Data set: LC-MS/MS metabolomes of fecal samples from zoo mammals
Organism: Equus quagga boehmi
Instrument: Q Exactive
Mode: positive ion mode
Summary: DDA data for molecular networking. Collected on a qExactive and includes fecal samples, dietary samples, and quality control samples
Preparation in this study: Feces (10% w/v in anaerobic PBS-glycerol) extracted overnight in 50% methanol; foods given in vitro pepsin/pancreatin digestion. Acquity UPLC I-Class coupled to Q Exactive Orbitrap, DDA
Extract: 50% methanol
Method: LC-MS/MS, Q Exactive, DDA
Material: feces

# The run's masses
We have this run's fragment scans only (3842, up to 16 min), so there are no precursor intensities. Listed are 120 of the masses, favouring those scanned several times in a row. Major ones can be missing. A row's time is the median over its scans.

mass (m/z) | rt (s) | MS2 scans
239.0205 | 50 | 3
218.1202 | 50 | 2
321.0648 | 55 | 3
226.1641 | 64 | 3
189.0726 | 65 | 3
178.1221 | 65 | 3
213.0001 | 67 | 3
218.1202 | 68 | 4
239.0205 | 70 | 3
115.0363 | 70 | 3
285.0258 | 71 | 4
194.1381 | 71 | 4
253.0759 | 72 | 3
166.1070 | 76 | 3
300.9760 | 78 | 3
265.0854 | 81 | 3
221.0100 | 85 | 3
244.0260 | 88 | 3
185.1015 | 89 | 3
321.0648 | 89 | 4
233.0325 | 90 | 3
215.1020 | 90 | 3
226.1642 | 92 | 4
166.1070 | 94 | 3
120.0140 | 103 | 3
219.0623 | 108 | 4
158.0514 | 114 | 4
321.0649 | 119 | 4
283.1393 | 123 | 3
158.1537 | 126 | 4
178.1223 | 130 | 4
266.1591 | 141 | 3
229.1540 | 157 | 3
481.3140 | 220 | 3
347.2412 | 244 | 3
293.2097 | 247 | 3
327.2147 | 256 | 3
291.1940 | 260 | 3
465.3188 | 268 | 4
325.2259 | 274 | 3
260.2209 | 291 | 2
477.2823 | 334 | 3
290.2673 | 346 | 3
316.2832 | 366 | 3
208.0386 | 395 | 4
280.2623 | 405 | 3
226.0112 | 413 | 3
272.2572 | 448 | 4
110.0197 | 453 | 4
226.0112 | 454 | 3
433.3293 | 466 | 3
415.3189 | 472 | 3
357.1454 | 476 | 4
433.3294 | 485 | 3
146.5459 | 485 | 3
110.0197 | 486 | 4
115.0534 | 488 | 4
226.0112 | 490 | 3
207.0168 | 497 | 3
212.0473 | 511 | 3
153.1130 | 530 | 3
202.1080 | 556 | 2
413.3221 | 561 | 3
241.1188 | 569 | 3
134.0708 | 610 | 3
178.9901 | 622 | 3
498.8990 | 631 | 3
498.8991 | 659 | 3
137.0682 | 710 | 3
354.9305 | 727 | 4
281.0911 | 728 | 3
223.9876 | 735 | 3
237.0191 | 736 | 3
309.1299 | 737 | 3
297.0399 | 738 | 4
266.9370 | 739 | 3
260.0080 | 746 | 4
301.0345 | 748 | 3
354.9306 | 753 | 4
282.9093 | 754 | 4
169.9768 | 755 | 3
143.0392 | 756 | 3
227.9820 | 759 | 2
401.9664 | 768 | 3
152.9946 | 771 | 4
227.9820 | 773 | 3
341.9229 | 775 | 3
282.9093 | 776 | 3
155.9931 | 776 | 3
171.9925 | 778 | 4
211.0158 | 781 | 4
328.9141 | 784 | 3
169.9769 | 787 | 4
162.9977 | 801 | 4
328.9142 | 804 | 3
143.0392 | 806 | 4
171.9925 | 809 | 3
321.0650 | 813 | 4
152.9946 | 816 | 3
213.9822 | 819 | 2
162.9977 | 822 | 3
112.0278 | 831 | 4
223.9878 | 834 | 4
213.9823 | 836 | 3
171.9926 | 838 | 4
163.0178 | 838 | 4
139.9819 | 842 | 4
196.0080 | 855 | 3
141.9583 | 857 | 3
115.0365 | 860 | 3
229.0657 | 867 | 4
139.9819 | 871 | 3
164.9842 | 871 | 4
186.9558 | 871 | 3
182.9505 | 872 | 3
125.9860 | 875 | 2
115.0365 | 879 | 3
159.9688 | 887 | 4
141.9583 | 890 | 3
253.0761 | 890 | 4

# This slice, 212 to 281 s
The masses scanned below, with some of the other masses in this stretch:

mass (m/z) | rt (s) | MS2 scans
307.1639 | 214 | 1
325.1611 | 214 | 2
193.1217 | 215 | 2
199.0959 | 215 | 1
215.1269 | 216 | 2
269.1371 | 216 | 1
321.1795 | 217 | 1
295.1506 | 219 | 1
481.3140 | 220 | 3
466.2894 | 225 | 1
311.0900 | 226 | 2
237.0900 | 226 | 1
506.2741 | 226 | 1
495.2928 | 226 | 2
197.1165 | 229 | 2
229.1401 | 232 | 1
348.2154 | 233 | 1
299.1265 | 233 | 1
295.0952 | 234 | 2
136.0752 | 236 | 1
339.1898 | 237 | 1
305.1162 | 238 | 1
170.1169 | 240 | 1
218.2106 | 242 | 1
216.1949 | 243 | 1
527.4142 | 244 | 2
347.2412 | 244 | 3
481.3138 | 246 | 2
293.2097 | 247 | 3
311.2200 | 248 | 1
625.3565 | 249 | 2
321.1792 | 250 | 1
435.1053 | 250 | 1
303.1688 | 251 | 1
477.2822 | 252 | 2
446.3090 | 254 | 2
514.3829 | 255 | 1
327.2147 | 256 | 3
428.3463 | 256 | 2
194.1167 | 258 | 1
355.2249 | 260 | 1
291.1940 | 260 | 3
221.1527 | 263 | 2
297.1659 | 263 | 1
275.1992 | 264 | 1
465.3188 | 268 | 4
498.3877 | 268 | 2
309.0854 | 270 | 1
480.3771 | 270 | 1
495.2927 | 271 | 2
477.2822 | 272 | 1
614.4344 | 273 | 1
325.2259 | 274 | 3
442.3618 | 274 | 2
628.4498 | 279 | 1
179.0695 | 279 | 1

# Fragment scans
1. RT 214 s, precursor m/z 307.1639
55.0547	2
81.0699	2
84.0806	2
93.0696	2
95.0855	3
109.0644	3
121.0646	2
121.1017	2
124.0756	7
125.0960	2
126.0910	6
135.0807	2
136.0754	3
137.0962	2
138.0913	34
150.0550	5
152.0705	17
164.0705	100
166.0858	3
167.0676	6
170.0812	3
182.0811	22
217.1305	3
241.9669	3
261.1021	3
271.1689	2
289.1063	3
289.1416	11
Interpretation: Best ion formula, uncertain: C16H23N2O4+. Confidence 0.72.
Assigned peaks: m/z 182.0811 C9H12NO3+; m/z 164.0705 C9H10NO2+; m/z 152.0705 C8H10NO2+; m/z 150.0550 C8H8NO2+; m/z 138.0913 C8H12NO+; m/z 126.0910 C7H12NO+; m/z 124.0756 C7H10NO+

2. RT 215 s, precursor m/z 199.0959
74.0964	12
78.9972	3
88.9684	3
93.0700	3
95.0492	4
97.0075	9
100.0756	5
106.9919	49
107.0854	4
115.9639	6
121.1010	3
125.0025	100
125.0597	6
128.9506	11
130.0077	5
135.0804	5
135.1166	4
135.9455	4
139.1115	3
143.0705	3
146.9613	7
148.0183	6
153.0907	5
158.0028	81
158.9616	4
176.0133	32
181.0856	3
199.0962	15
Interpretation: Best ion formula, uncertain: C10H15O4+. This ion alone may not settle the call. Much of the strong signal is not assigned to this ion.

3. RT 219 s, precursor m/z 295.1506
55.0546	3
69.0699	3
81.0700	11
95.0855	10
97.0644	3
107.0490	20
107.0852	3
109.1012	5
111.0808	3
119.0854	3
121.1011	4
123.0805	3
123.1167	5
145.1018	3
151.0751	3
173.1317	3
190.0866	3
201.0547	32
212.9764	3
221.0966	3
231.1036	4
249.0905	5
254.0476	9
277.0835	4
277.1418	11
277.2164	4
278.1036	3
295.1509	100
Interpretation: Best ion formula, uncertain: C14H24NaO5+. A better scan would help confirm this. Confidence 0.73.
Assigned peaks: m/z 295.1509 precursor; m/z 277.1418 C14H22NaO4+ (H2O lost); m/z 173.1317 C13H17+; m/z 151.0751 C9H11O2+; m/z 145.1018 C11H13+; m/z 123.1167 C9H15+; m/z 123.0805 C8H11O+; m/z 121.1011 C9H13+; m/z 119.0854 C9H11+; m/z 111.0808 C7H11O+; m/z 109.1012 C8H13+; m/z 107.0852 C8H11+; m/z 107.0490 C7H7O+; m/z 97.0644 C6H9O+; m/z 95.0855 C7H11+; m/z 81.0700 C6H9+; m/z 69.0699 C5H9+; m/z 55.0546 C4H7+

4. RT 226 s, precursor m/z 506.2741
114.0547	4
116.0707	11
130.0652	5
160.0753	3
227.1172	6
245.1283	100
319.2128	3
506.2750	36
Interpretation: Best ion formula, uncertain: C28H36N5O4+. Confidence 0.79. Class: Indoles and derivatives.
Assigned peaks: m/z 506.2750 precursor; m/z 245.1283 C14H17N2O2+; m/z 227.1172 C14H15N2O+; m/z 130.0652 C9H8N+; m/z 116.0707 C5H10NO2+; m/z 114.0547 C5H8NO2+

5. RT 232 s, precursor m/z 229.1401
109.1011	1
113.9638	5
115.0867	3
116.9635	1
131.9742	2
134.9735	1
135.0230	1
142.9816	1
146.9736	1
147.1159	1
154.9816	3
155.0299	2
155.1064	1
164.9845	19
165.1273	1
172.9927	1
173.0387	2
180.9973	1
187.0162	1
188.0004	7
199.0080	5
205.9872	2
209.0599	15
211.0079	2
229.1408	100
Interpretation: Best ion formula, uncertain: C10H22NaO4+. This ion alone may not settle the call.

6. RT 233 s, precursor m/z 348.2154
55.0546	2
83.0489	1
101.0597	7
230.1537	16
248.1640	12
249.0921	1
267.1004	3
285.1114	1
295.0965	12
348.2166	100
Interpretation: Best ion formula, uncertain: C20H30NO4+. Confidence 0.89.
Possible structures for C20H30NO4 [M]+ (probability): O=C(O)CCCCCCCC=Cc1cccc[n+]1CCCCC(=O)O (in silico) (0.13); O=C(O)CCCCCCCC=Cc1ccc[n+](CCCCC(=O)O)c1 (in silico) (0.04); none of these (0.83)
Assigned peaks: m/z 348.2166 precursor; m/z 248.1640 C15H22NO2+; m/z 230.1537 C15H20NO+; m/z 101.0597 C5H9O2+; m/z 55.0546 C4H7+

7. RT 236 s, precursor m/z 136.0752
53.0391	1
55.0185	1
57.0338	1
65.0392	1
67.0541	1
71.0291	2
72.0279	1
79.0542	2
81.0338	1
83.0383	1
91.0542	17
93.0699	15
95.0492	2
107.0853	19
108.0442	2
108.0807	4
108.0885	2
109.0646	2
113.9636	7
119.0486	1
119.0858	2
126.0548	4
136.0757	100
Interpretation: The ion is C8H10NO+. Confidence 1.00.
Assigned peaks: m/z 136.0757 precursor; m/z 119.0486 C8H7O+ (NH3 lost); m/z 109.0646 C7H9O+ (HCN lost); m/z 108.0807 C7H10N+ (CO lost); m/z 108.0442 C6H6NO+ (C2H4 lost); m/z 95.0492 C6H7O+ (C2H3N lost); m/z 93.0699 C7H9+ (HNCO lost); m/z 91.0542 C7H7+ (CH3NO lost); m/z 81.0338 C5H5O+ (C3H5N lost); m/z 79.0542 C6H7+ (C2H3NO lost); m/z 67.0541 C5H7+ (C3H3NO lost); m/z 65.0392 C5H5+ (C3H5NO lost); m/z 57.0338 C3H5O+ (C5H5N lost); m/z 55.0185 C3H3O+ (C5H7N lost); m/z 53.0391 C4H5+ (C4H5NO lost)

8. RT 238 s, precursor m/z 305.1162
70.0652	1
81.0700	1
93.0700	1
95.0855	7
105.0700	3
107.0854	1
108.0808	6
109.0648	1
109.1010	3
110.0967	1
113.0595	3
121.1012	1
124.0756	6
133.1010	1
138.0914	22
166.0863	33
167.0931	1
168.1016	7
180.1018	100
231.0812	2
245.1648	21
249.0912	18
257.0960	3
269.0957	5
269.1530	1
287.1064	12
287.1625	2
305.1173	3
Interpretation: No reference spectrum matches. Tentative formulas, best first: C12H21N2O5S+ 0.52. If right, neutral C12H20N2O5S, [M+H]+. Assuming C12H21N2O5S+: peaks explained: 287.1064 C12H19N2O4S+, 269.0957 C12H17N2O3S+, 249.0912 C9H17N2O4S+, 180.1018 C10H14NO2+, 168.1016 C9H14NO2+, 166.0863 C9H12NO2+, 138.0914 C8H12NO+, 124.0756 C7H10NO+, 108.0808 C7H10N+, 95.0855 C7H11+. Precursor loses H2O to 287.1064.

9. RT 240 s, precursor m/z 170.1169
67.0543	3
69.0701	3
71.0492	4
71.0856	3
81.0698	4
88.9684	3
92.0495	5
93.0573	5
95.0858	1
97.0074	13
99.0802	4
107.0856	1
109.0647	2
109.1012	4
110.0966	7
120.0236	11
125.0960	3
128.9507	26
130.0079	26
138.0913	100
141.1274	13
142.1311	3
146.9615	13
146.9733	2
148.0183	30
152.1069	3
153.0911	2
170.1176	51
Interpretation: Ion C9H16NO2+, likely [M+H]+ of C9H15NO2; structure open.

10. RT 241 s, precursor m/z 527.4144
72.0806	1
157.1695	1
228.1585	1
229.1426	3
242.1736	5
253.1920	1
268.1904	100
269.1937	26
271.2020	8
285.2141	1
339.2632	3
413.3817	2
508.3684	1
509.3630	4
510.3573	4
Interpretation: Ion C28H55N4O5+, likely [M+H]+ of C28H54N4O5; structure open. A better scan would help confirm this. Confidence 0.83.
Assigned peaks: m/z 271.2020 C14H27N2O3+; m/z 268.1904 C15H26NO3+

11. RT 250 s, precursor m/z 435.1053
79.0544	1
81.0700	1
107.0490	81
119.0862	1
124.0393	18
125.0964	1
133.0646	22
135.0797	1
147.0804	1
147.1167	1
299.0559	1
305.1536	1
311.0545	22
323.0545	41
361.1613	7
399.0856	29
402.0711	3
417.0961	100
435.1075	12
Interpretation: Ion C24H19O8+, likely [M+H]+ of C24H18O8; structure open. Confidence 0.78.
Assigned peaks: m/z 435.1075 precursor; m/z 417.0961 C24H17O7+ (H2O lost); m/z 399.0856 C24H15O6+ (2 H2O lost); m/z 323.0545 C18H11O6+; m/z 311.0545 C17H11O6+; m/z 133.0646 C9H9O+; m/z 107.0490 C7H7O+

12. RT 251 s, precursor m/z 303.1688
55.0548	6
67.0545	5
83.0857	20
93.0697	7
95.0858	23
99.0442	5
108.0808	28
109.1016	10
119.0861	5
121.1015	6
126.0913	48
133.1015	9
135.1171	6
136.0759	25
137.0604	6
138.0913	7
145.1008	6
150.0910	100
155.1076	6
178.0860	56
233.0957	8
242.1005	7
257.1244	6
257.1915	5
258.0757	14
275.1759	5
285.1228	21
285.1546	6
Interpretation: The ion is C17H23N2O3+. A better scan would help confirm this. Confidence 0.95.
Assigned peaks: m/z 275.1759 C16H23N2O2+ (CO lost); m/z 178.0860 C10H12NO2+; m/z 155.1076 C9H15O2+; m/z 150.0910 C9H12NO+; m/z 145.1008 C11H13+; m/z 138.0913 C8H12NO+; m/z 137.0604 C8H9O2+; m/z 136.0759 C8H10NO+; m/z 135.1171 C10H15+; m/z 133.1015 C10H13+; m/z 126.0913 C7H12NO+; m/z 121.1015 C9H13+; m/z 119.0861 C9H11+; m/z 109.1016 C8H13+; m/z 108.0808 C7H10N+; m/z 99.0442 C5H7O2+; m/z 95.0858 C7H11+; m/z 93.0697 C7H9+; m/z 83.0857 C6H11+; m/z 67.0545 C5H7+; m/z 55.0548 C4H7+

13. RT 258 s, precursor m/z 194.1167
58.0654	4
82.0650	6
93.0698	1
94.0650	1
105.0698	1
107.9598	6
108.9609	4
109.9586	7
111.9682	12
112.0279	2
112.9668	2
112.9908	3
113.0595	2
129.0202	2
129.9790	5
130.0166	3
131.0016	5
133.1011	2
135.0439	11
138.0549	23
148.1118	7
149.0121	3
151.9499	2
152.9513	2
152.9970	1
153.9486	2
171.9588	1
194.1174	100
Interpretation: Ion C11H16NO2+, likely [M+H]+ of C11H15NO2; structure open. Confidence 0.75.
Assigned peaks: m/z 194.1174 precursor; m/z 148.1118 C10H14N+ (CH2O2 lost); m/z 138.0549 C7H8NO2+ (C4H8 lost); m/z 135.0439 C8H7O2+ (C3H9N lost); m/z 133.1011 C10H13+ (CH3NO2 lost); m/z 113.0595 C6H9O2+ (C5H7N lost); m/z 105.0698 C8H9+ (C3H7NO2 lost); m/z 94.0650 C6H8N+; m/z 82.0650 C5H8N+; m/z 58.0654 C3H8N+

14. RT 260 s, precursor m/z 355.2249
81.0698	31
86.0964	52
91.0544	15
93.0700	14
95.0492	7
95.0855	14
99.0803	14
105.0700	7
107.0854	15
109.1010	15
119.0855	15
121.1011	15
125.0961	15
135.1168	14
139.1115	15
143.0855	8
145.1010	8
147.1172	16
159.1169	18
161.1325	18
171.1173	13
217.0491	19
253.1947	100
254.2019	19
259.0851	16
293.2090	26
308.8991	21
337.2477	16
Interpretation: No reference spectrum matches. No formula scored well. By mass alone: 171.1173 C13H15+, 161.1325 C12H17+, 159.1169 C12H15+, 147.1172 C11H15+, 145.1010 C11H13+, 143.0855 C11H11+, 139.1115 C9H15O+, 135.1168 C10H15+, 125.0961 C8H13O+, 121.1011 C9H13+, 119.0855 C9H11+, 109.1010 C8H13+, 107.0854 C8H11+, 105.0700 C8H9+, 99.0803 C6H11O+, 95.0855 C7H11+, 95.0492 C6H7O+, 93.0700 C7H9+, 91.0544 C7H7+, 86.0964 C5H12N+, 81.0698 C6H9+.

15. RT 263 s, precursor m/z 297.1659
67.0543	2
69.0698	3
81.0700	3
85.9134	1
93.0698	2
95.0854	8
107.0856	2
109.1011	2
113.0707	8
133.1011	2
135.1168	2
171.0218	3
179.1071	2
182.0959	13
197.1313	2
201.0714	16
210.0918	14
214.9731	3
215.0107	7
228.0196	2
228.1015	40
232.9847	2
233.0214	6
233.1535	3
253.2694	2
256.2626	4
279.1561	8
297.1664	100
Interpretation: The ion is C14H26NaO5+. This ion alone may not settle the call.

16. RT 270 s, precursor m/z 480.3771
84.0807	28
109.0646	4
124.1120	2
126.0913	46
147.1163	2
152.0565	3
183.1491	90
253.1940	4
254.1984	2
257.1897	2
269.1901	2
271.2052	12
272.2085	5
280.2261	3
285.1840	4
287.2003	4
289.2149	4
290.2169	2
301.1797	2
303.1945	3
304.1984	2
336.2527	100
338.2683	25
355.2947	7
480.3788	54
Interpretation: Best ion formula, uncertain: C27H50N3O4+. This ion alone may not settle the call. Confidence 0.79.
Assigned peaks: m/z 480.3788 precursor; m/z 355.2947 C20H39N2O3+; m/z 338.2683 C20H36NO3+; m/z 336.2527 C20H34NO3+; m/z 253.1940 C19H25+; m/z 183.1491 C10H19N2O+; m/z 126.0913 C7H12NO+; m/z 109.0646 C7H9O+; m/z 84.0807 C5H10N+

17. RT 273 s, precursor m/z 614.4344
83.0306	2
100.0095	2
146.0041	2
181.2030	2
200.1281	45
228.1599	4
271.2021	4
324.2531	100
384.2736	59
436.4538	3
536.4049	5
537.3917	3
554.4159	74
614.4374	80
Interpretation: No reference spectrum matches. Tentative formulas, best first: C32H60N3O8+ 0.65. Assuming C32H60N3O8+: fragments: 554.4159 C30H56N3O6+, 536.4049 C30H54N3O5+, 384.2736 C21H38NO5+, 324.2531 C19H34NO3+, 271.2021 C14H27N2O3+, 200.1281 C10H18NO3+. Precursor loses C2H4O2 to 554.4159.

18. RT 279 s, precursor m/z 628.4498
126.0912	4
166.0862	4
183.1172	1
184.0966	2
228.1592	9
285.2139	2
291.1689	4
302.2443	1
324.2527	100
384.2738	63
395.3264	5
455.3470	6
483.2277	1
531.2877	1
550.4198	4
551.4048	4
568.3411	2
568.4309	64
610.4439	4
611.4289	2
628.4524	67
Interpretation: Best ion formula, uncertain: C33H62N3O8+. Confidence 0.57.
Assigned peaks: m/z 628.4524 precursor; m/z 568.4309 C31H58N3O6+ (C2H4O2 lost); m/z 550.4198 C31H56N3O5+ (C2H6O3 lost); m/z 455.3470 C25H47N2O5+; m/z 395.3264 C23H43N2O3+; m/z 384.2738 C21H38NO5+; m/z 324.2527 C19H34NO3+; m/z 228.1592 C12H22NO3+

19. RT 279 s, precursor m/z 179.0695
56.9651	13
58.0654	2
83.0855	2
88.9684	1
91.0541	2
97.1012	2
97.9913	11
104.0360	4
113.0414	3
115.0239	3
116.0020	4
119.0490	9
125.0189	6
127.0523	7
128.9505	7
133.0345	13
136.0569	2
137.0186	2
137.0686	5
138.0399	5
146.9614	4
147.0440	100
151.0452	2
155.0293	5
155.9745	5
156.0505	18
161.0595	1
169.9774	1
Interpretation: [M+H]+ of C10H10O3; best candidate, uncertain: Methyl 4-hydroxycinnamate, COC(=O)C=Cc1ccc(O)cc1. Confidence 0.58.
Possible structures for C10H10O3 [M+H]+ (probability): Methyl 4-hydroxycinnamate, COC(=O)C=Cc1ccc(O)cc1 (0.58); methyl 3-(oxepin-4-yl)prop-2-enoate, COC(=O)C=CC1=CC=COC=C1 (0.05); none of these (0.37)
Assigned peaks: m/z 147.0440 C9H7O2+ (CH4O lost); m/z 119.0490 C8H7O+ (C2H4O2 lost)

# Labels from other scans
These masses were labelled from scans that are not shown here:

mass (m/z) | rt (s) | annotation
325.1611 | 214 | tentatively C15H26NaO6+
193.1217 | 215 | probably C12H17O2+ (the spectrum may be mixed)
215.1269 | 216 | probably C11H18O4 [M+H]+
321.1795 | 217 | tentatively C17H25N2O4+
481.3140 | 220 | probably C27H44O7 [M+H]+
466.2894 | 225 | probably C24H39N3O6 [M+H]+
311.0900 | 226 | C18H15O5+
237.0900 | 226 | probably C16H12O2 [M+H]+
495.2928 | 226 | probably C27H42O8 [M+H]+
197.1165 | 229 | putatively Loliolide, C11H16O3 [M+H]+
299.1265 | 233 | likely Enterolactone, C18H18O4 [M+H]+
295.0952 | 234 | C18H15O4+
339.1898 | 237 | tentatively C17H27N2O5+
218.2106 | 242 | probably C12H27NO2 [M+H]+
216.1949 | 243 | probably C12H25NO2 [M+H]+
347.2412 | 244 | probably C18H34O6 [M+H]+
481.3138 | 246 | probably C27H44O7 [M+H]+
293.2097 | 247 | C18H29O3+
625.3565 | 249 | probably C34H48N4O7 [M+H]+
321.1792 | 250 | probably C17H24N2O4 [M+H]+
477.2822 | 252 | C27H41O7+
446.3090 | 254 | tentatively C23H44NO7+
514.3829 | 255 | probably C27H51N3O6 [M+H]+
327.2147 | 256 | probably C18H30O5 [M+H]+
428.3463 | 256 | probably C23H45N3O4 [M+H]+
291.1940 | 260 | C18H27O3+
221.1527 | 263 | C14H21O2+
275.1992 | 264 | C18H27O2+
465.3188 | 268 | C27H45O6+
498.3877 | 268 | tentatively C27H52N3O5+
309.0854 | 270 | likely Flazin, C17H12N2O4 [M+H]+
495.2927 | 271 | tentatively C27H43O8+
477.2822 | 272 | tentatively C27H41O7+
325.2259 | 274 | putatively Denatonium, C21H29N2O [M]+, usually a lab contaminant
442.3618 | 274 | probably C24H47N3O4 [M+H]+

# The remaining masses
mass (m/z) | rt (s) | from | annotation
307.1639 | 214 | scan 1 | tentatively C16H23N2O4+
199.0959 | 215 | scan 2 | tentatively C10H15O4+ (the spectrum may be mixed)
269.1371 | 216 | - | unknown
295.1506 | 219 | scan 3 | tentatively C14H24NaO5+
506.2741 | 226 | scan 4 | tentatively C28H36N5O4+
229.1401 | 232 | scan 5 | tentatively C10H22NaO4+
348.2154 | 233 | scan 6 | tentatively C20H30NO4+
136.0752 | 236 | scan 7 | C8H10NO+
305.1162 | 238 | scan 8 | unknown
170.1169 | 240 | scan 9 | probably C9H15NO2 [M+H]+
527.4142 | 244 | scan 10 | probably C28H54N4O5 [M+H]+
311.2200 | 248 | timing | probably [M+H-2H2O]+ of the molecule that gives 347.2412 (C18H34O6)
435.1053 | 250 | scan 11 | probably C24H18O8 [M+H]+
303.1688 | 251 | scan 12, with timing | probably [M+H-H2O]+ of the molecule that gives 321.1792 (C17H24N2O4)
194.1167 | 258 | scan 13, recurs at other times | probably C11H15NO2 [M+H]+ (perhaps background, or a peak's tail)
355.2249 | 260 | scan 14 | unknown
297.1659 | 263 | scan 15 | probably C14H26NaO5+
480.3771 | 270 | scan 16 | tentatively C27H50N3O4+
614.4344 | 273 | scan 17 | unknown
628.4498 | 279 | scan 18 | tentatively C33H62N3O8+
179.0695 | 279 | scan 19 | tentatively Methyl 4-hydroxycinnamate, C10H10O3 [M+H]+

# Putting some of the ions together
- At 244 s, 2 masses probably come from one molecule, C18H34O6: 347.2412 [M+H]+ and 311.2200 [M+H-2H2O]+.
- At 250 s, 2 masses probably come from one molecule, C17H24N2O4: 321.1792 [M+H]+ and 303.1688 [M+H-H2O]+.